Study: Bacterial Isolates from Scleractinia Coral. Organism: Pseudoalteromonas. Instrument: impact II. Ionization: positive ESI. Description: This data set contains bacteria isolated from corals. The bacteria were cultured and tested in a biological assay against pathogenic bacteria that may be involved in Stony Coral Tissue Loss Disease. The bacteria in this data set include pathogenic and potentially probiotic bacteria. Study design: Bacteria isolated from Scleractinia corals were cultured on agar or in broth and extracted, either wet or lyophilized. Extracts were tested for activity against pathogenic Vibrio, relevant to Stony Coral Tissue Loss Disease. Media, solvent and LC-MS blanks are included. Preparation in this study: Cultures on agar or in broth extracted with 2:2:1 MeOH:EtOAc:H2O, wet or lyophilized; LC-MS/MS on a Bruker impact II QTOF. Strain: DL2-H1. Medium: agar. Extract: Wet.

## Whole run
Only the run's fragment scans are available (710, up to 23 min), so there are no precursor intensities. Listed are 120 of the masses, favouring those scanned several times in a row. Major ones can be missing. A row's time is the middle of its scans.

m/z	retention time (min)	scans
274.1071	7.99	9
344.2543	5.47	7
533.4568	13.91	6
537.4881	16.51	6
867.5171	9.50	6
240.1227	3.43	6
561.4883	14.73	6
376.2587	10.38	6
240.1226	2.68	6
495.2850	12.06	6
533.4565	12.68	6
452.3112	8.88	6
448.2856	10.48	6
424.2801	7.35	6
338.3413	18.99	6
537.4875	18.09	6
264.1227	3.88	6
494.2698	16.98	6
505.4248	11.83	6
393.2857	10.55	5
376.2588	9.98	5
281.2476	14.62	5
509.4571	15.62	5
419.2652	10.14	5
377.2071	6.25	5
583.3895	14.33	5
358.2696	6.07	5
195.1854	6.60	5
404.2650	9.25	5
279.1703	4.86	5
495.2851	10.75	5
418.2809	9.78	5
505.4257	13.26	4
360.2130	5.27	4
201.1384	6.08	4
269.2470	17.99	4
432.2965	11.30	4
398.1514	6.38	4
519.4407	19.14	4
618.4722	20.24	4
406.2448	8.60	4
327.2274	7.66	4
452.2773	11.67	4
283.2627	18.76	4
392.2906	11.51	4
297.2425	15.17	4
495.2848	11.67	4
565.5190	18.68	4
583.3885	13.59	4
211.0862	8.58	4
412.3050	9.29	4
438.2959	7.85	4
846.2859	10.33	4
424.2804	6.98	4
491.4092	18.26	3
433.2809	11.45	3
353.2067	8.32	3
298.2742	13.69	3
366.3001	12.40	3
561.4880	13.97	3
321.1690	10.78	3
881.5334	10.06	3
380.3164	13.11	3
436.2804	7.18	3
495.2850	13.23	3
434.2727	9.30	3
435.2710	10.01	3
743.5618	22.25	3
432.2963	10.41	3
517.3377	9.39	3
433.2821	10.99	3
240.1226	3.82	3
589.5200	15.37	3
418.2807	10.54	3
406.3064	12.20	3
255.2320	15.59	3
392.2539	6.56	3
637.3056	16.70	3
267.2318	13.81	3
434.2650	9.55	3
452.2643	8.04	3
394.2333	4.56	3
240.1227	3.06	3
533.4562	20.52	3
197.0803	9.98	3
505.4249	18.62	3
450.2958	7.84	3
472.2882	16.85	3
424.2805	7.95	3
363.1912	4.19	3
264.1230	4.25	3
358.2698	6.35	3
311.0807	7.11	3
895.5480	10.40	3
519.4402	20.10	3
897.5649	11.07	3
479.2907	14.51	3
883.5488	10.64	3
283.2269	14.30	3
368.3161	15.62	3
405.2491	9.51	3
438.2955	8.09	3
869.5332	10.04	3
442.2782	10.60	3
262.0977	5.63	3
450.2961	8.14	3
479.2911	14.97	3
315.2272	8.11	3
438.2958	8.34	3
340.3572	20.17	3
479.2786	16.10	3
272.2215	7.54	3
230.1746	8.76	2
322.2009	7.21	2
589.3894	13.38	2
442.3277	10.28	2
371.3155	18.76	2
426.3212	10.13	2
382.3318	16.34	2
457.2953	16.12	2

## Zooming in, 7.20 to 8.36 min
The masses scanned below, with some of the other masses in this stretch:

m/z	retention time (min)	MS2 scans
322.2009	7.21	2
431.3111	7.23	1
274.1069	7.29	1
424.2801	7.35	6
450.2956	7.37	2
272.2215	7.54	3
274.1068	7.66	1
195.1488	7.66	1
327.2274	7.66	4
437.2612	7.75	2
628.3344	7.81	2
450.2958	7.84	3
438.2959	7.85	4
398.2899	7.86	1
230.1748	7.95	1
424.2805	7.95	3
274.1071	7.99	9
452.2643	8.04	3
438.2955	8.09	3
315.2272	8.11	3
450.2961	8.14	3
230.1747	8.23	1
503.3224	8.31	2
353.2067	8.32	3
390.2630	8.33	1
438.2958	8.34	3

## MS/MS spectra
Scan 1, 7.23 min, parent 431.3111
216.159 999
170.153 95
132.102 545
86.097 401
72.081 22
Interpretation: The ion is C22H43N2O6+.
Fragment ions: 216.159: C11H22NO3+ | 170.153: C10H20NO+ | 132.102: C6H14NO2+ | 86.097: C5H12N+

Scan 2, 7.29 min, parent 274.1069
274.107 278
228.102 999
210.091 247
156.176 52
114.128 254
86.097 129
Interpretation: Ion C15H16NO4+; neutral C15H15NO4, RDBE 9; structure open.
Fragment ions: 274.107: C15H16NO4+ precursor | 228.102: C14H14NO2+ | 210.091: C14H12NO+

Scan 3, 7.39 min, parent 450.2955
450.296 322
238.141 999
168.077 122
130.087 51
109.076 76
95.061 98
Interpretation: Low-mass fragments fit 130.087 C6H12NO2+, 109.076 C6H9N2+, 95.061 C5H7N2+.

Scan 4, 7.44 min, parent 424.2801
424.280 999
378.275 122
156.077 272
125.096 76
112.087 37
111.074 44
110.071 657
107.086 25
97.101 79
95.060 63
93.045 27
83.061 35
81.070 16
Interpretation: Likely formula C22H37N3O5 ([M+H]+, ion C22H38N3O5+). Likely class: Carboxylic acids and derivatives.
Candidates for C22H37N3O5 [M+H]+, with the chance of each: O=C(O)CCCCCCCCCCCCCCC(=O)NC(Cc1cnc[nH]1)C(=O)O (in silico) 13% | CCCCCCCC(=O)OCCCCCCCC(=O)NC(Cc1cnc[nH]1)C(=O)O (in silico) 3% | other 84%
Fragment ions: 424.280: C22H38N3O5+ precursor | 378.275: C21H36N3O3+ | 156.077: C6H10N3O2+ | 125.096: C8H13O+ | 112.087: C5H10N3+ | 110.071: C5H8N3+ | 97.101: C7H13+ | 95.060: C5H7N2+ | 93.045: C5H5N2+ | 83.061: C4H7N2+

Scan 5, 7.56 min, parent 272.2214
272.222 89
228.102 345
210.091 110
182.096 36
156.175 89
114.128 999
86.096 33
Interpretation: Ion formula probably C15H30NO3+.
Fragment ions: 272.222: C15H30NO3+ precursor | 156.175: C10H22N+ | 114.128: C7H16N+

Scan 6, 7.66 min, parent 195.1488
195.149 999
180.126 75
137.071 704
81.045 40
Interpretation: The ion is C11H19N2O+.
Fragment ions: 195.149: C11H19N2O+ precursor | 180.126: C10H16N2O+• | 137.071: C7H9N2O+ | 81.045: C4H5N2+

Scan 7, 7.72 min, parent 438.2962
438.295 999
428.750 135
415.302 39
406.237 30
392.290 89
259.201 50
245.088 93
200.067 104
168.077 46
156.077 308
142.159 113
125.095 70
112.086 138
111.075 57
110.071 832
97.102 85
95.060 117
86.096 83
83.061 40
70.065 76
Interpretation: Likely formula C23H39N3O5 ([M+H]+, ion C23H40N3O5+).
Candidates for C23H39N3O5 [M+H]+, with the chance of each: O=C(O)CCCCCCCCCCCCCCCC(=O)NC(Cc1cnc[nH]1)C(=O)O (in silico) 12% | CCCCCCCCOC(=O)CCCCCCCC(=O)NC(Cc1cnc[nH]1)C(=O)O (in silico) 4% | other 84%
Fragment ions: 438.295: C23H40N3O5+ precursor | 392.290: C22H38N3O3+ | 259.201: C13H27N2O3+ | 200.067: C7H10N3O4+ | 168.077: C7H10N3O2+ | 156.077: C6H10N3O2+ | 142.159: C9H20N+ | 125.095: C8H13O+ | 112.086: C5H10N3+ | 110.071: C5H8N3+ | 97.102: C7H13+ | 95.060: C5H7N2+ | 86.096: C5H12N+ | 83.061: C4H7N2+ | 70.065: C4H8N+

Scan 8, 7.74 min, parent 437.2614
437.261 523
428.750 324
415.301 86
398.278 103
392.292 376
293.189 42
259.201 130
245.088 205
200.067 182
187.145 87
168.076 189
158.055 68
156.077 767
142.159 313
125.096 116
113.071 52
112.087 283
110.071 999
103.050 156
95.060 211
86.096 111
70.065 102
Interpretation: Low-mass fragments fit 142.159 C9H20N+, 113.071 C5H9N2O+, 103.050 C3H7N2O2+, 95.060 C5H7N2+, 86.096 C5H12N+, 70.065 C4H8N+.

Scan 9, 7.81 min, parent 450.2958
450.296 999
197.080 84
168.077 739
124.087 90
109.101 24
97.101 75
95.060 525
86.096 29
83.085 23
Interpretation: Low-mass fragments fit 97.101 C7H13+, 95.060 C5H7N2+. Ranked ion formulas (unconfirmed): C24H40N3O5+, score 0.43.

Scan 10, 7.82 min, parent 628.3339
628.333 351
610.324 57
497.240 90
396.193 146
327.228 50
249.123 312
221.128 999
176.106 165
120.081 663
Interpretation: Likely formula C32H45N5O8 ([M+H]+, ion C32H46N5O8+).
Candidates for C32H45N5O8 [M+H]+, with the chance of each: CC(C)CC(NC(=O)C(NC(=O)C(Cc1ccccc1)NC(=O)C(Cc1ccccc1)NC(=O)C(N)C(C)O)C(C)O)C(=O)O (in silico) 9% | CCC(C)C(NC(=O)C(NC(=O)C(Cc1ccccc1)NC(=O)C(Cc1ccccc1)NC(=O)C(N)C(C)O)C(C)O)C(=O)O (in silico) 8% | other 83%
Fragment ions: 628.333: C32H46N5O8+ precursor | 610.324: C32H44N5O7+ | 396.193: C22H26N3O4+ | 327.228: C17H31N2O4+ | 249.123: C13H17N2O3+ | 221.128: C12H17N2O2+ | 176.106: C11H14NO+ | 120.081: C8H10N+

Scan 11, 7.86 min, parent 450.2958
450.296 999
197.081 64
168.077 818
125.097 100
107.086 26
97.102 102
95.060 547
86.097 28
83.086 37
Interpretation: Low-mass fragments fit 125.097 C8H13O+, 97.102 C7H13+, 95.060 C5H7N2+. Ranked ion formulas (unconfirmed): C24H40N3O5+, score 0.41.

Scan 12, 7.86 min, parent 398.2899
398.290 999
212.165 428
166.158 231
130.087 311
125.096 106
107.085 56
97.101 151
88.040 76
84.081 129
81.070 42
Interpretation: Likely formula C22H39NO5 ([M+H]+, ion C22H40NO5+).
Fragment ions: 398.290: C22H40NO5+ precursor | 212.165: C12H22NO2+ | 166.158: C11H20N+ | 130.087: C6H12NO2+ | 125.096: C8H13O+ | 107.085: C8H11+ | 97.101: C7H13+ | 88.040: C3H6NO2+ | 84.081: C5H10N+ | 81.070: C6H9+

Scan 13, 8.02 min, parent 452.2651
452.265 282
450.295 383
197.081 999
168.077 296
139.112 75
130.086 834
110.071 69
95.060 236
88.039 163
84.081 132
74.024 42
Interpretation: Low-mass fragments fit 139.112 C9H15O+, 110.071 C5H8N3+, 95.060 C5H7N2+, 88.039 C3H6NO2+, 84.081 C5H10N+.

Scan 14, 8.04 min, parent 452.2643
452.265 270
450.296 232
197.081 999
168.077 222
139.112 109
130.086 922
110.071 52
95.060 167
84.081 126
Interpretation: Low-mass fragments fit 95.060 C5H7N2+, 84.081 C5H10N+.

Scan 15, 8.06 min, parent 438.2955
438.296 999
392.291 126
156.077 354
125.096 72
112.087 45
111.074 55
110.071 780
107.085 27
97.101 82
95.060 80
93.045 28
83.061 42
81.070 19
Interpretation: Likely formula C23H39N3O5 ([M+H]+, ion C23H40N3O5+). Likely class: Carboxylic acids and derivatives.
Candidates for C23H39N3O5 [M+H]+, with the chance of each: O=C(O)CCCCCCCCCCCCCCCC(=O)NC(Cc1cnc[nH]1)C(=O)O (in silico) 12% | CCCCCCCCOC(=O)CCCCCCCC(=O)NC(Cc1cnc[nH]1)C(=O)O (in silico) 4% | other 84%
Fragment ions: 438.296: C23H40N3O5+ precursor | 392.291: C22H38N3O3+ | 156.077: C6H10N3O2+ | 125.096: C8H13O+ | 112.087: C5H10N3+ | 110.071: C5H8N3+ | 97.101: C7H13+ | 95.060: C5H7N2+ | 83.061: C4H7N2+

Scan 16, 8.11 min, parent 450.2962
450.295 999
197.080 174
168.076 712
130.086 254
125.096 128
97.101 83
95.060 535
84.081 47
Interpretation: Low-mass fragments fit 97.101 C7H13+, 95.060 C5H7N2+, 84.081 C5H10N+. Ranked ion formulas (unconfirmed): C24H40N3O5+, score 0.49.

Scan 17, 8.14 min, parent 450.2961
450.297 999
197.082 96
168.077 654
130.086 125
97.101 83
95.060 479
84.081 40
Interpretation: Low-mass fragments fit 97.101 C7H13+, 95.060 C5H7N2+, 84.081 C5H10N+. Ranked ion formulas (unconfirmed): C24H40N3O5+, score 0.41.

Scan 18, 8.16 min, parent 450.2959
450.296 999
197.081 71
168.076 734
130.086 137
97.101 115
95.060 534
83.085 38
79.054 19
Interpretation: Low-mass fragments fit 168.076 C7H10N3O2+, 97.101 C7H13+, 95.060 C5H7N2+, 83.085 C6H11+. Ranked ion formulas (unconfirmed): C24H40N3O5+, score 0.42.

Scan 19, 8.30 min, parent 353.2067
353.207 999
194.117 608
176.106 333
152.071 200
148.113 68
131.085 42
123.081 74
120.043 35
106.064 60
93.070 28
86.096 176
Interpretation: Likely formula C18H28N2O5 ([M+H]+, ion C18H29N2O5+). Likely class: Carboxylic acids and derivatives.
Fragment ions: 353.207: C18H29N2O5+ precursor | 194.117: C11H16NO2+ | 176.106: C11H14NO+ | 152.071: C8H10NO2+ | 148.113: C10H14N+ | 131.085: C10H11+ | 123.081: C8H11O+ | 120.043: C7H6NO+ | 106.064: C7H8N+ | 93.070: C7H9+ | 86.096: C5H12N+

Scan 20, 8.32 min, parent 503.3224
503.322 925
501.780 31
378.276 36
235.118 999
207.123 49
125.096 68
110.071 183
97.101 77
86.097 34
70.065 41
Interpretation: Low-mass fragments fit 110.071 C5H8N3+, 97.101 C7H13+. Ranked ion formulas (unconfirmed): C27H43N4O5+, score 0.10.

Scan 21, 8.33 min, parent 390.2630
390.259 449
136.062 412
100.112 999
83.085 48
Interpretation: Ion formula probably C23H36NO4+.
Fragment ions: 100.112: C6H14N+ | 83.085: C6H11+

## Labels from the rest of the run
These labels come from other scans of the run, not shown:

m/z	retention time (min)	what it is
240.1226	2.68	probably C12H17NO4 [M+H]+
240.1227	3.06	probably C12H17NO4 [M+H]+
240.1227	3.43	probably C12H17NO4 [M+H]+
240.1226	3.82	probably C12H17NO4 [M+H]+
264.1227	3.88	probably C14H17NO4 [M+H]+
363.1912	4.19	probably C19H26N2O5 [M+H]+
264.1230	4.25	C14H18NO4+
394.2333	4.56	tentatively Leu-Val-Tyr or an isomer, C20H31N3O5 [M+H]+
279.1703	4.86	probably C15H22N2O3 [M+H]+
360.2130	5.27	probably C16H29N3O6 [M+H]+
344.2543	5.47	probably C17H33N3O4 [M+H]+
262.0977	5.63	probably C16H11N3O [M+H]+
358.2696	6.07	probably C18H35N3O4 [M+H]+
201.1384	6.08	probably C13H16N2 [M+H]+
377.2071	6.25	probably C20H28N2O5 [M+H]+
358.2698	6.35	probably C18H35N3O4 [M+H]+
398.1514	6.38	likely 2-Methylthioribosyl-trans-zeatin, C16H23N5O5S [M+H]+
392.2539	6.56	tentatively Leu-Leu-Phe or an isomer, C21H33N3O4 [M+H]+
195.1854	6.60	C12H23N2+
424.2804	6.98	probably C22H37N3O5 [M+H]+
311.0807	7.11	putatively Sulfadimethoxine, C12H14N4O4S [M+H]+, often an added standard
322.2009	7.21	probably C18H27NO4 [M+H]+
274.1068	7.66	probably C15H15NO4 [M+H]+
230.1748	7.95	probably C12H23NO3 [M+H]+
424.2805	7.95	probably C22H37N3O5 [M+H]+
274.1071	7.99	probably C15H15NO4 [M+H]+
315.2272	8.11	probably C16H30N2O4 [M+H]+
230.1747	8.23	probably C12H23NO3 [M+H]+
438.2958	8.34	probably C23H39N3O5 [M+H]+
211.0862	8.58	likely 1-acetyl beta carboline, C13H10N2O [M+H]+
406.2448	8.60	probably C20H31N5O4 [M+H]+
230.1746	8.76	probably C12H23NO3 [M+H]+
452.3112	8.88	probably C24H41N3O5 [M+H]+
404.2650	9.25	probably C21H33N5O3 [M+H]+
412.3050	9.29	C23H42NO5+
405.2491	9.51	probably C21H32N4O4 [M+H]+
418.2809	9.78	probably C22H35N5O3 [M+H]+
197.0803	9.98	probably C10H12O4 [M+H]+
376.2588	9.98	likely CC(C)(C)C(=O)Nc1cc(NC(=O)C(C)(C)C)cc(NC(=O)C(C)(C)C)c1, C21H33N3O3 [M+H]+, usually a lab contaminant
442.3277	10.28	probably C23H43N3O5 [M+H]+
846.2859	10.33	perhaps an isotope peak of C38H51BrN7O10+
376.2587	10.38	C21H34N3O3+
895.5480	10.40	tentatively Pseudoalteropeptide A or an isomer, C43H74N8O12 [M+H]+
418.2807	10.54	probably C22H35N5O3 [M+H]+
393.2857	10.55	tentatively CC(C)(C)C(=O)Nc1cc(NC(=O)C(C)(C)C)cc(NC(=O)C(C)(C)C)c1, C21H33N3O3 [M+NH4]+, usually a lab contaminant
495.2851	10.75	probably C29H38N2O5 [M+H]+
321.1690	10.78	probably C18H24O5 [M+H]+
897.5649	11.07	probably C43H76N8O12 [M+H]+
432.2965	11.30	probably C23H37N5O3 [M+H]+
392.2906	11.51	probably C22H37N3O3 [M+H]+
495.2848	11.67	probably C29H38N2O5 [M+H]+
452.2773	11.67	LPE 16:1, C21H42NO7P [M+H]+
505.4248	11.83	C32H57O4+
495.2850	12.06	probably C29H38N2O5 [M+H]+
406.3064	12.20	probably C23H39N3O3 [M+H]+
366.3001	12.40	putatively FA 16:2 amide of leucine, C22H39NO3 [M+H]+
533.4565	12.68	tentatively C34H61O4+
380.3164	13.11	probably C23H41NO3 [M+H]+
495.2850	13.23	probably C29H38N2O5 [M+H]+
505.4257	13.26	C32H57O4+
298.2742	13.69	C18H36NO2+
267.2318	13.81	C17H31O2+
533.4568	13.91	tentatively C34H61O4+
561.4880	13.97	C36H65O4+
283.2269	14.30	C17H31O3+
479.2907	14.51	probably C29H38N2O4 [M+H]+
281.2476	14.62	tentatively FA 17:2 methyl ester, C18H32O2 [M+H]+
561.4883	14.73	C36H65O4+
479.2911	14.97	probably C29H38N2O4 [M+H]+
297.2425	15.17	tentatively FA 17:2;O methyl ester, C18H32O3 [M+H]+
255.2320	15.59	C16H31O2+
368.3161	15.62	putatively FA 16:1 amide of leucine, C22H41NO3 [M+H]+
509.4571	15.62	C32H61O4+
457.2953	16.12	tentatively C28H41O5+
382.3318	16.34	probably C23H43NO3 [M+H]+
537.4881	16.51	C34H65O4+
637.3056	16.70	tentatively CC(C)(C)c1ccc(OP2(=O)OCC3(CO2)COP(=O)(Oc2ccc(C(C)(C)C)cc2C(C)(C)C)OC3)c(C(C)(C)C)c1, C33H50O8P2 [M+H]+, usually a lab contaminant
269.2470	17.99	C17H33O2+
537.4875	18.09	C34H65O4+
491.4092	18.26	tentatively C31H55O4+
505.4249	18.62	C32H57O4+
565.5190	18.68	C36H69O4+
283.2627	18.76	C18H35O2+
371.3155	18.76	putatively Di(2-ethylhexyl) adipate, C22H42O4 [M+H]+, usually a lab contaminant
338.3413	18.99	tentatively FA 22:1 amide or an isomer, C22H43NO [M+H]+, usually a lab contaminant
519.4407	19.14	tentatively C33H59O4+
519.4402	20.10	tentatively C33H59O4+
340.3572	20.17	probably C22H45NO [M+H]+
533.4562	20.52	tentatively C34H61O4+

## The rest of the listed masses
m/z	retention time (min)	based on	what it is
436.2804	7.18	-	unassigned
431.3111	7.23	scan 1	C22H43N2O6+
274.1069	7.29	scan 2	C15H16NO4+
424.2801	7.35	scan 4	probably C22H37N3O5 [M+H]+
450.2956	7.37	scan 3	unassigned
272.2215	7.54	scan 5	tentatively C15H30NO3+
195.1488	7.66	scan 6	C11H19N2O+
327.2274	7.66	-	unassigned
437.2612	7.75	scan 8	unassigned
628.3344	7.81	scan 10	probably C32H45N5O8 [M+H]+
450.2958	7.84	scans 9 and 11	unassigned
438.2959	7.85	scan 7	probably C23H39N3O5 [M+H]+
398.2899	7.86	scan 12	probably C22H39NO5 [M+H]+
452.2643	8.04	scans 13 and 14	unassigned
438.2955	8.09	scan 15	probably C23H39N3O5 [M+H]+
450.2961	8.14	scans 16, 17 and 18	unassigned
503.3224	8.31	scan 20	unassigned
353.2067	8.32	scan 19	probably C18H28N2O5 [M+H]+
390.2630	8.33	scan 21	tentatively C23H36NO4+
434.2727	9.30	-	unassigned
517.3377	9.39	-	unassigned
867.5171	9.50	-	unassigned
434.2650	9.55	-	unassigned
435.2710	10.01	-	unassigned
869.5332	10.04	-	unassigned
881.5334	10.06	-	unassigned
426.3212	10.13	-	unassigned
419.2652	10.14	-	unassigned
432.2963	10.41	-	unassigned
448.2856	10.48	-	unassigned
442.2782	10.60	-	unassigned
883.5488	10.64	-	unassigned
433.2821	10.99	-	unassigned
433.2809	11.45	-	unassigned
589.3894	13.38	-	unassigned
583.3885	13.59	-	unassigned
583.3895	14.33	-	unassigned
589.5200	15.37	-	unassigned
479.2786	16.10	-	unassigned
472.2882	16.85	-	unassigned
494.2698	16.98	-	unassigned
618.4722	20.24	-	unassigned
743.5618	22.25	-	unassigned